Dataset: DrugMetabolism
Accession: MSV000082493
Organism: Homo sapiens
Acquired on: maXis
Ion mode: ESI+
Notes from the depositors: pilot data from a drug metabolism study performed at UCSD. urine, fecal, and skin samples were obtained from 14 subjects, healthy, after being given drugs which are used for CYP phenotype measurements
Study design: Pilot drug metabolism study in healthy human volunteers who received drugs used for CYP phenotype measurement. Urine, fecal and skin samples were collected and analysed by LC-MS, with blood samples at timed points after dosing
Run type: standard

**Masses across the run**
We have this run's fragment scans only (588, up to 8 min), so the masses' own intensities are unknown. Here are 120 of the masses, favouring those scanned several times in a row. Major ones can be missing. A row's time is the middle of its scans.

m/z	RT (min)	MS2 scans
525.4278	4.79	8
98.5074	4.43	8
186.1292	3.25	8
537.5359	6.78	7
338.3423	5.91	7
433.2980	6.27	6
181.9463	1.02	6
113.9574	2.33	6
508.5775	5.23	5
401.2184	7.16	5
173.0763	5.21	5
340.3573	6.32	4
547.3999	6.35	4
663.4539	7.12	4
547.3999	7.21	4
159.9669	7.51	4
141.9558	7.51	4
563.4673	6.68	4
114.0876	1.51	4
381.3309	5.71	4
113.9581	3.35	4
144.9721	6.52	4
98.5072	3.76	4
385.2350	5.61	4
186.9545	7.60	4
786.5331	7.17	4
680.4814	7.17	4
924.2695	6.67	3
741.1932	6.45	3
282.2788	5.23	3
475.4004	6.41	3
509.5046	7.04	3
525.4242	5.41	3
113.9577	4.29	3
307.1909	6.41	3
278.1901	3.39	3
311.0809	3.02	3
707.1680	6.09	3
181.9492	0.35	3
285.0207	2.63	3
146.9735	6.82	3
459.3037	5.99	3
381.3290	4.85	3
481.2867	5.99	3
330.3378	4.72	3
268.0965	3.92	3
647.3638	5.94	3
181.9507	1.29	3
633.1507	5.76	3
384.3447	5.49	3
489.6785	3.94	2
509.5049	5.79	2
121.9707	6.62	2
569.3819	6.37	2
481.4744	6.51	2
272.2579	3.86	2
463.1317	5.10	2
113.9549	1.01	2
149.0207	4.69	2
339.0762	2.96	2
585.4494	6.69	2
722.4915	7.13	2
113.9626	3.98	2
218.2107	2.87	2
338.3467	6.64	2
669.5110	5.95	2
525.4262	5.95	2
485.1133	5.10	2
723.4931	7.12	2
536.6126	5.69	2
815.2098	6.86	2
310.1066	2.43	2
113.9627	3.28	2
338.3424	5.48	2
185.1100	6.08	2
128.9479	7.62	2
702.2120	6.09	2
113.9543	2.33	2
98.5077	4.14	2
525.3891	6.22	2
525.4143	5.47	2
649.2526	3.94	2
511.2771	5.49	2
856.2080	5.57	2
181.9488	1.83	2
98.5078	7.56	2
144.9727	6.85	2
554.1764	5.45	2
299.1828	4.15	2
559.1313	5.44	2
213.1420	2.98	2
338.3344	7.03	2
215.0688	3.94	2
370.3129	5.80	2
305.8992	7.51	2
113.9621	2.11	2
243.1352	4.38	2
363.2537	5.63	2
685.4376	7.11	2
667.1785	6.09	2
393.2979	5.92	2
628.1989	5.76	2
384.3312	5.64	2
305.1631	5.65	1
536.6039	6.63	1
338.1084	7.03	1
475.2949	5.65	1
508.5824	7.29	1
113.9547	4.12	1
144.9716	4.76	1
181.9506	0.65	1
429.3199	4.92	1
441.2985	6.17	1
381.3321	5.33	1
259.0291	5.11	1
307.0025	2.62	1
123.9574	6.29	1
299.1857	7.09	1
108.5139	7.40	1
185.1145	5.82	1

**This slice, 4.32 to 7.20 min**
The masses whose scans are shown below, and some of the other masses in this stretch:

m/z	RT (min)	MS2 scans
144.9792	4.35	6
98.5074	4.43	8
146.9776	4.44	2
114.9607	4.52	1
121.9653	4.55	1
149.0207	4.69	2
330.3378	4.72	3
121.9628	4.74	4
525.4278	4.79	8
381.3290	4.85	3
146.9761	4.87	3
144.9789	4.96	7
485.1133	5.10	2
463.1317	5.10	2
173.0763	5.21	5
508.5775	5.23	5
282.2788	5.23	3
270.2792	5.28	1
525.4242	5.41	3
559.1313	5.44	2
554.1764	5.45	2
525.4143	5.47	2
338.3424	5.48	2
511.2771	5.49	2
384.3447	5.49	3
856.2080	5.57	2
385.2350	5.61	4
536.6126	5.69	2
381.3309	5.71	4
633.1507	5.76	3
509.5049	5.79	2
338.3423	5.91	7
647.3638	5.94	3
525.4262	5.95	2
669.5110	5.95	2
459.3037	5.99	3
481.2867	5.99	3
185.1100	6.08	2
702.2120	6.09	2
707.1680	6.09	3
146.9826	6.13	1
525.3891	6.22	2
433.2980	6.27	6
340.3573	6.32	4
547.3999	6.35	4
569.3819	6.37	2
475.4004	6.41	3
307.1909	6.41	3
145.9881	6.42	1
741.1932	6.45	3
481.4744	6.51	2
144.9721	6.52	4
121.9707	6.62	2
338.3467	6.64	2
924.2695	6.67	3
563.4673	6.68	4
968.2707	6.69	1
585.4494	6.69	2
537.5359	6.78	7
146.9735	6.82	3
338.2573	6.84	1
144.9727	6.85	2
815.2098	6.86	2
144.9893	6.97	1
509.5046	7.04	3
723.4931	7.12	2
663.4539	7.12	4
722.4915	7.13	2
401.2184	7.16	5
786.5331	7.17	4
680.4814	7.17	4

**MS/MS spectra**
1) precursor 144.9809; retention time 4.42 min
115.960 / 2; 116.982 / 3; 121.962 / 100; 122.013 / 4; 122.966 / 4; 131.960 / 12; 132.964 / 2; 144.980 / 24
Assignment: Reads as inorganic or metal-containing ion. This scan alone may not settle the call. Estimated probability 0.78.

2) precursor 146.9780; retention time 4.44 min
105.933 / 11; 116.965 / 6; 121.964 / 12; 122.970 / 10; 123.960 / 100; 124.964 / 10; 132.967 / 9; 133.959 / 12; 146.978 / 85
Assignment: Reads as inorganic or metal-containing ion. Estimated probability 0.80.

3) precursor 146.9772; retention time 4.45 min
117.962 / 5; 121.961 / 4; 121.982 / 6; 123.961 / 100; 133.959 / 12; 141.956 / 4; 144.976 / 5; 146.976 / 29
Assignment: Reads as inorganic or metal-containing ion. This scan alone may not settle the call. Estimated probability 0.78.

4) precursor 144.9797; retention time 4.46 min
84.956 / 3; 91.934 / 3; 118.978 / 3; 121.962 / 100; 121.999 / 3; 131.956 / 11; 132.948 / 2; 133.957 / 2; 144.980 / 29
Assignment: Reads as inorganic or metal-containing ion. This scan alone may not settle the call. Estimated probability 0.73.

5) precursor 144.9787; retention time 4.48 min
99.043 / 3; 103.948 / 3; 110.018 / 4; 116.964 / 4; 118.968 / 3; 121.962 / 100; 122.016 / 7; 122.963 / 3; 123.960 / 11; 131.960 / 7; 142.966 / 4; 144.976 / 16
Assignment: Reads as inorganic or metal-containing ion. Estimated probability 0.80.

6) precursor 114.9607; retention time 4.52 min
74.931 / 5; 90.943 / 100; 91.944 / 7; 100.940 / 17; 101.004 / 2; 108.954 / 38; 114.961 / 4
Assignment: Reads as inorganic or metal-containing ion. Estimated probability 0.80.

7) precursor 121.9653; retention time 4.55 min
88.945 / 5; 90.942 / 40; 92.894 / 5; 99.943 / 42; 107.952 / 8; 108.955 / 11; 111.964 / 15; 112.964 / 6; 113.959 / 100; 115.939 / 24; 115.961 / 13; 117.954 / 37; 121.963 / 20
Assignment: Reads as inorganic or metal-containing ion. Estimated probability 0.80.

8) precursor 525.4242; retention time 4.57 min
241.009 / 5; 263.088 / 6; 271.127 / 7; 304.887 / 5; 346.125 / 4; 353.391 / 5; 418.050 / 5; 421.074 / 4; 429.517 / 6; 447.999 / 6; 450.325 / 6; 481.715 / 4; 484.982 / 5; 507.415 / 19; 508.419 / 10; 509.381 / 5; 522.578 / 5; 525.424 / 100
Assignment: Neutral losses: H2O to 507.415. Candidate ion formulas, none certain: C30H57N2O5+, score 0.31.

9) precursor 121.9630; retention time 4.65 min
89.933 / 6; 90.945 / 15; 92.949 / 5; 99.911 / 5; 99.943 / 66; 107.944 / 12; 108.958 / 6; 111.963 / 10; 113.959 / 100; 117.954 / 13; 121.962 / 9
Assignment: Reads as inorganic or metal-containing ion. Estimated probability 0.80.

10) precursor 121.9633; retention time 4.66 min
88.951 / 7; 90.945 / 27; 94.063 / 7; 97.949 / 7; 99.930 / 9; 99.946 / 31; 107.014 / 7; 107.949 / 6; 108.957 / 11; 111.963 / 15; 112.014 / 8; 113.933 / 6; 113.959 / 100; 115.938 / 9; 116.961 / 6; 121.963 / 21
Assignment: Reads as inorganic or metal-containing ion. Estimated probability 0.80.

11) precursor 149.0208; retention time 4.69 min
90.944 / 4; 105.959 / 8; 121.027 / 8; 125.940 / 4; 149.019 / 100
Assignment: Tentative composition C6H6NaO3+. This scan alone may not settle the call.

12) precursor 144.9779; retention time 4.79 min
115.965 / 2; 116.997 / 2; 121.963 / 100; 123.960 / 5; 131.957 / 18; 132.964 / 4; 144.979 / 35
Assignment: Reads as inorganic or metal-containing ion. Estimated probability 0.80.

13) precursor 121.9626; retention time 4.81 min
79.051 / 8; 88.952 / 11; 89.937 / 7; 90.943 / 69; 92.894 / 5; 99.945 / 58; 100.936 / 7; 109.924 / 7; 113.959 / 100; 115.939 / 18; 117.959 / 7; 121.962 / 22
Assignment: Reads as inorganic or metal-containing ion. Estimated probability 0.80.

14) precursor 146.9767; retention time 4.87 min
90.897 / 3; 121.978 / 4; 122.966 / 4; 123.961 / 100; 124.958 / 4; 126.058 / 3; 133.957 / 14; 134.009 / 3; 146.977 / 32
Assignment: Reads as inorganic or metal-containing ion. Estimated probability 0.80.

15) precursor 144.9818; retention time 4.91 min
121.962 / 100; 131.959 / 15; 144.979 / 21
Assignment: Reads as inorganic or metal-containing ion. Estimated probability 0.80.

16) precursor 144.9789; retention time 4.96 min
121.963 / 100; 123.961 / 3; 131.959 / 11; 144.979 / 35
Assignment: Reads as inorganic or metal-containing ion. This scan alone may not settle the call. Estimated probability 0.69.

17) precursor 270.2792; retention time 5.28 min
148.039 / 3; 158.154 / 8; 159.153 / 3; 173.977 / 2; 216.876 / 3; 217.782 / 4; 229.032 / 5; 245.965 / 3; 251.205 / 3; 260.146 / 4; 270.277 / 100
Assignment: Tentative composition C17H36NO+.

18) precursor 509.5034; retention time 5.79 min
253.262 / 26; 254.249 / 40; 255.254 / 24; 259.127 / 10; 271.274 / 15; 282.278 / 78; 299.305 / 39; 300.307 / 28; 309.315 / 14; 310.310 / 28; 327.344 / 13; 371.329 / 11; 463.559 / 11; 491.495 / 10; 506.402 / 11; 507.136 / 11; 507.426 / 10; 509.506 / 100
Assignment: Neutral losses: H2O to 491.495. Candidate ion formulas, none certain: C32H65N2O2+, score 0.71. If right, neutral C32H64N2O2, [M+H]+. Assuming C32H65N2O2+: fragment formulas: 491.495 C32H63N2O+, 310.310 C20H40NO+, 309.315 C21H41O+, 299.305 C18H39N2O+, 282.278 C18H36NO+, 271.274 C16H35N2O+, 254.249 C16H32NO+, 253.262 C16H33N2+.

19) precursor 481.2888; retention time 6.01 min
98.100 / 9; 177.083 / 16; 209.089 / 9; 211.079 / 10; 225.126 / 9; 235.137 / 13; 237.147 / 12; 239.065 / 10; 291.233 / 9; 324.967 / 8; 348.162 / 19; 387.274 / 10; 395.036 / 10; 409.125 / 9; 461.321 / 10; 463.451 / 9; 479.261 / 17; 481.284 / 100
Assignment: Composition C28H43NaO3P+; not identified further. This ion alone may not settle the call.

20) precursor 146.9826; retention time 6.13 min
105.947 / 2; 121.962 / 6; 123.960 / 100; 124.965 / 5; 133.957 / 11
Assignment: Reads as inorganic or metal-containing ion. Estimated probability 0.80.

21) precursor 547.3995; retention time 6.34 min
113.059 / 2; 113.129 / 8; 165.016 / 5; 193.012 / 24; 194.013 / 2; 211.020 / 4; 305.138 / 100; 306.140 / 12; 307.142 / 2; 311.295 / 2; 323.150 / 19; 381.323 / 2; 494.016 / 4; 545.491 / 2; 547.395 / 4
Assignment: C33H55O6+; most likely C33H54O6 as [M+H]+. No structure assigned. Estimated probability 0.94. Class: Benzene and substituted derivatives.
Peak formulas, by exact mass: 547.395 C33H55O6+ (precursor); 323.150 C17H23O6+; 305.138 C17H21O5+; 193.012 C9H5O5+; 165.016 C8H5O4+

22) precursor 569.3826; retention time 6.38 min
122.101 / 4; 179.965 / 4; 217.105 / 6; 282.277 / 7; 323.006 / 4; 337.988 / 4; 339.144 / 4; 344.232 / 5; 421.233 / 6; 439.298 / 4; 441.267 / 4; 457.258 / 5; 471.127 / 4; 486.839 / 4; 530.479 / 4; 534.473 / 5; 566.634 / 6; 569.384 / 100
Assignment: Appears at about the same time as scan 21, and the two masses fit one molecule, C33H54O6, as [M+H]+ there and [M+Na]+ here. The ion is then C33H54NaO6+.

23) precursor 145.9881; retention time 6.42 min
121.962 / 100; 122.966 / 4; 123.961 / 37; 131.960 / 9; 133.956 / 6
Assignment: Reads as inorganic or metal-containing ion. Estimated probability 0.80.

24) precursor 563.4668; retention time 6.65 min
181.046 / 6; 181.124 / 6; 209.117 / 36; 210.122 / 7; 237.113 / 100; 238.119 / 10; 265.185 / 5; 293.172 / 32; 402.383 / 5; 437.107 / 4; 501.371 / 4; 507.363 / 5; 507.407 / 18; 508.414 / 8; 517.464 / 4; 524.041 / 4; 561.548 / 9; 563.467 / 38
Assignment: Tentative composition C35H63O5+. Estimated probability 0.52.
Peak formulas, by exact mass: 563.467 C35H63O5+ (precursor); 517.464 C34H61O3+ (loss of CH2O2); 507.407 C31H55O5+ (loss of C4H8); 293.172 C17H25O4+; 237.113 C13H17O4+; 209.117 C12H17O3+

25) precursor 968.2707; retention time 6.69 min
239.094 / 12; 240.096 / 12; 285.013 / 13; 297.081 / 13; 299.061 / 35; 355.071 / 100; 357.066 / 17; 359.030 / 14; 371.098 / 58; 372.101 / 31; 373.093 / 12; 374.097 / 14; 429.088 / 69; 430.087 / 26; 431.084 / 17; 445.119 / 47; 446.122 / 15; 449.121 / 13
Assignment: Reads as siloxane background ion. Estimated probability 0.95.

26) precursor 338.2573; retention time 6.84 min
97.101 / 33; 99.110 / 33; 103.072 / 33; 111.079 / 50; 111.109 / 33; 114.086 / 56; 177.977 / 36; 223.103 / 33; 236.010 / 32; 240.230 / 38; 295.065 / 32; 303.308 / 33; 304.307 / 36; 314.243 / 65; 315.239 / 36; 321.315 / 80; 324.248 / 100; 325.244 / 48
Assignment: Unknown.

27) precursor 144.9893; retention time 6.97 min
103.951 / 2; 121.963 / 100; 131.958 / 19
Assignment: Reads as inorganic or metal-containing ion. Estimated probability 0.80.

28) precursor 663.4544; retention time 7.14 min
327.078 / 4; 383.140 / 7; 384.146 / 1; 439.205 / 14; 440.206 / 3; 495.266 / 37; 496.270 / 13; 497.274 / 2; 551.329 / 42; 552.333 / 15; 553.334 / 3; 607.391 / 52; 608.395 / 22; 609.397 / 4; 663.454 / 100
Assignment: Neutral formula C42H63O4P ([M+H]+); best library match Tris(2,4-di-tert-butylphenyl)phosphate, SMILES CC(C)(C)c1ccc(OP(=O)(Oc2ccc(C(C)(C)C)cc2C(C)(C)C)Oc2ccc(C(C)(C)C)cc2C(C)(C)C)c(C(C)(C)C)c1. (Organic acids and derivatives > Organic phosphoric acids and derivatives).
Peak formulas, by exact mass: 663.454 C42H64O4P+ (precursor); 607.391 C38H56O4P+ (loss of C4H8); 551.329 C34H48O4P+; 495.266 C30H40O4P+; 439.205 C26H32O4P+; 383.140 C22H24O4P+

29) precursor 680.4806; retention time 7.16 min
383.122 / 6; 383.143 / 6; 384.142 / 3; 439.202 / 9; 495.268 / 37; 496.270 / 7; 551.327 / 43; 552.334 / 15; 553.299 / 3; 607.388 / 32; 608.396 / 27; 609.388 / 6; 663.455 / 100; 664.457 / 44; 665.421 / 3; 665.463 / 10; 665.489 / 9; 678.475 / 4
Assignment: Appears at about the same time as scan 28, and the two masses fit one molecule, C42H63O4P, as [M+H]+ there and [M+NH4]+ here. [M+NH4]+ of C42H63O4P, probably Tris(2,4-di-tert-butylphenyl)phosphate, CC(C)(C)c1ccc(OP(=O)(Oc2ccc(C(C)(C)C)cc2C(C)(C)C)Oc2ccc(C(C)(C)C)cc2C(C)(C)C)c(C(C)(C)C)c1. Estimated probability 0.78. Class: Organic phosphoric acids and derivatives.
Chance of each structure for C42H63O4P [M+NH4]+: 0.78 Tris(2,4-di-tert-butylphenyl)phosphate, CC(C)(C)c1ccc(OP(=O)(Oc2ccc(C(C)(C)C)cc2C(C)(C)C)Oc2ccc(C(C)(C)C)cc2C(C)(C)C)c(C(C)(C)C)c1; 0.22 none of these
Peak formulas, by exact mass: 663.455 C42H64O4P+ (loss of NH3); 607.388 C38H56O4P+ (loss of C4H11N); 551.327 C34H48O4P+; 495.268 C30H40O4P+; 439.202 C26H32O4P+

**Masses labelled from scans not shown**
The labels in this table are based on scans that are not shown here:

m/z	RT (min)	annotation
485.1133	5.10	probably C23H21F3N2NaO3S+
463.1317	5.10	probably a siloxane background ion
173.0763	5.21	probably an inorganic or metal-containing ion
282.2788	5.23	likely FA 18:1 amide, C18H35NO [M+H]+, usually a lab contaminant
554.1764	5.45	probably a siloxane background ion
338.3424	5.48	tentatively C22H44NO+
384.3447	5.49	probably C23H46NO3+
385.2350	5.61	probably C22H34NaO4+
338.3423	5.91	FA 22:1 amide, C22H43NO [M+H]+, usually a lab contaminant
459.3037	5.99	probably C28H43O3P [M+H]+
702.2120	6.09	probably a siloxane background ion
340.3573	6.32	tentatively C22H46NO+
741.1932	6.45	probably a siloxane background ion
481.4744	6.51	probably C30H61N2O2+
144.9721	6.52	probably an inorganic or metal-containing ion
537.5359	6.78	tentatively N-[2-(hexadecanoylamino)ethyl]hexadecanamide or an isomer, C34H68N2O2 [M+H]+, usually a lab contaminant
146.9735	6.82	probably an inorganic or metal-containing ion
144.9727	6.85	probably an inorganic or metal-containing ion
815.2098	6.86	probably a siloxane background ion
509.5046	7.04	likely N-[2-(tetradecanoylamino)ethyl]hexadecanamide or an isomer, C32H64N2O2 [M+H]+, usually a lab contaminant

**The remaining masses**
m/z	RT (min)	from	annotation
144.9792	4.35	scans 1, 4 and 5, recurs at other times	probably an inorganic or metal-containing ion (perhaps background, or a peak's tail)
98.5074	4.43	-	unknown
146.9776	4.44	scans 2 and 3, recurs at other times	probably an inorganic or metal-containing ion (perhaps background, or a peak's tail)
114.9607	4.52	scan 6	probably an inorganic or metal-containing ion
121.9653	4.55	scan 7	probably an inorganic or metal-containing ion
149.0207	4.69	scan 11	tentatively C6H6NaO3+
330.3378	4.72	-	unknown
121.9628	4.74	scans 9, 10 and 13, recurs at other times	probably an inorganic or metal-containing ion (perhaps background, or a peak's tail)
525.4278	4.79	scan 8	unknown
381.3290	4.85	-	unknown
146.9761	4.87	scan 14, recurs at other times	probably an inorganic or metal-containing ion (perhaps background, or a peak's tail)
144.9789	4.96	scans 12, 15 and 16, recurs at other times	probably an inorganic or metal-containing ion (perhaps background, or a peak's tail)
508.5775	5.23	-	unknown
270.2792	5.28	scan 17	tentatively C17H36NO+
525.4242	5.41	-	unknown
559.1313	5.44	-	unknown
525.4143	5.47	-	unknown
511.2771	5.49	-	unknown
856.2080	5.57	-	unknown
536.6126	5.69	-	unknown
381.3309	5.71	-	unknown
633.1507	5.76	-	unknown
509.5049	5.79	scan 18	unknown
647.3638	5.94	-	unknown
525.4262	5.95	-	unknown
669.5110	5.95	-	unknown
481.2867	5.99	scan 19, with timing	probably [M+Na]+ of the molecule that gives 459.3037 (C28H43O3P)
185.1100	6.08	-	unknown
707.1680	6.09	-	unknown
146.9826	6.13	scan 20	probably an inorganic or metal-containing ion
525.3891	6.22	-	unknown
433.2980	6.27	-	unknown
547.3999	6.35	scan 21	probably C33H54O6 [M+H]+
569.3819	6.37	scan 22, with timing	probably [M+Na]+ of the molecule that gives 547.3999 (C33H54O6)
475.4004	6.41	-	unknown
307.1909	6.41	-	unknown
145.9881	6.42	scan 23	probably an inorganic or metal-containing ion
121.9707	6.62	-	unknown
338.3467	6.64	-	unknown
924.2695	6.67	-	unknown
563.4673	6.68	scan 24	tentatively C35H63O5+
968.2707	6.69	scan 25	probably a siloxane background ion
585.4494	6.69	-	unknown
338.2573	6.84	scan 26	unknown
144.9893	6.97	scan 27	probably an inorganic or metal-containing ion
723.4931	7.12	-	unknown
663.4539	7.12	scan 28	putatively Tris(2,4-di-tert-butylphenyl)phosphate, C42H63O4P [M+H]+, usually a lab contaminant
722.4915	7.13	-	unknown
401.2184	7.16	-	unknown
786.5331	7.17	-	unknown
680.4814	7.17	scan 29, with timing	probably [M+NH4]+ of the molecule that gives 663.4539 (putatively Tris(2,4-di-tert-butylphenyl)phosphate), usually a lab contaminant

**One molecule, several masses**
- At 5.99 min, 2 masses probably come from one molecule, C28H43O3P: 459.3037 [M+H]+ and 481.2867 [M+Na]+.
- At 6.35 min, 2 masses probably come from one molecule, C33H54O6: 547.3999 [M+H]+ and 569.3819 [M+Na]+.
- At 7.12 min, 2 masses probably come from one molecule, putatively Tris(2,4-di-tert-butylphenyl)phosphate (C42H63O4P), usually a lab contaminant: 663.4539 [M+H]+ and 680.4814 [M+NH4]+.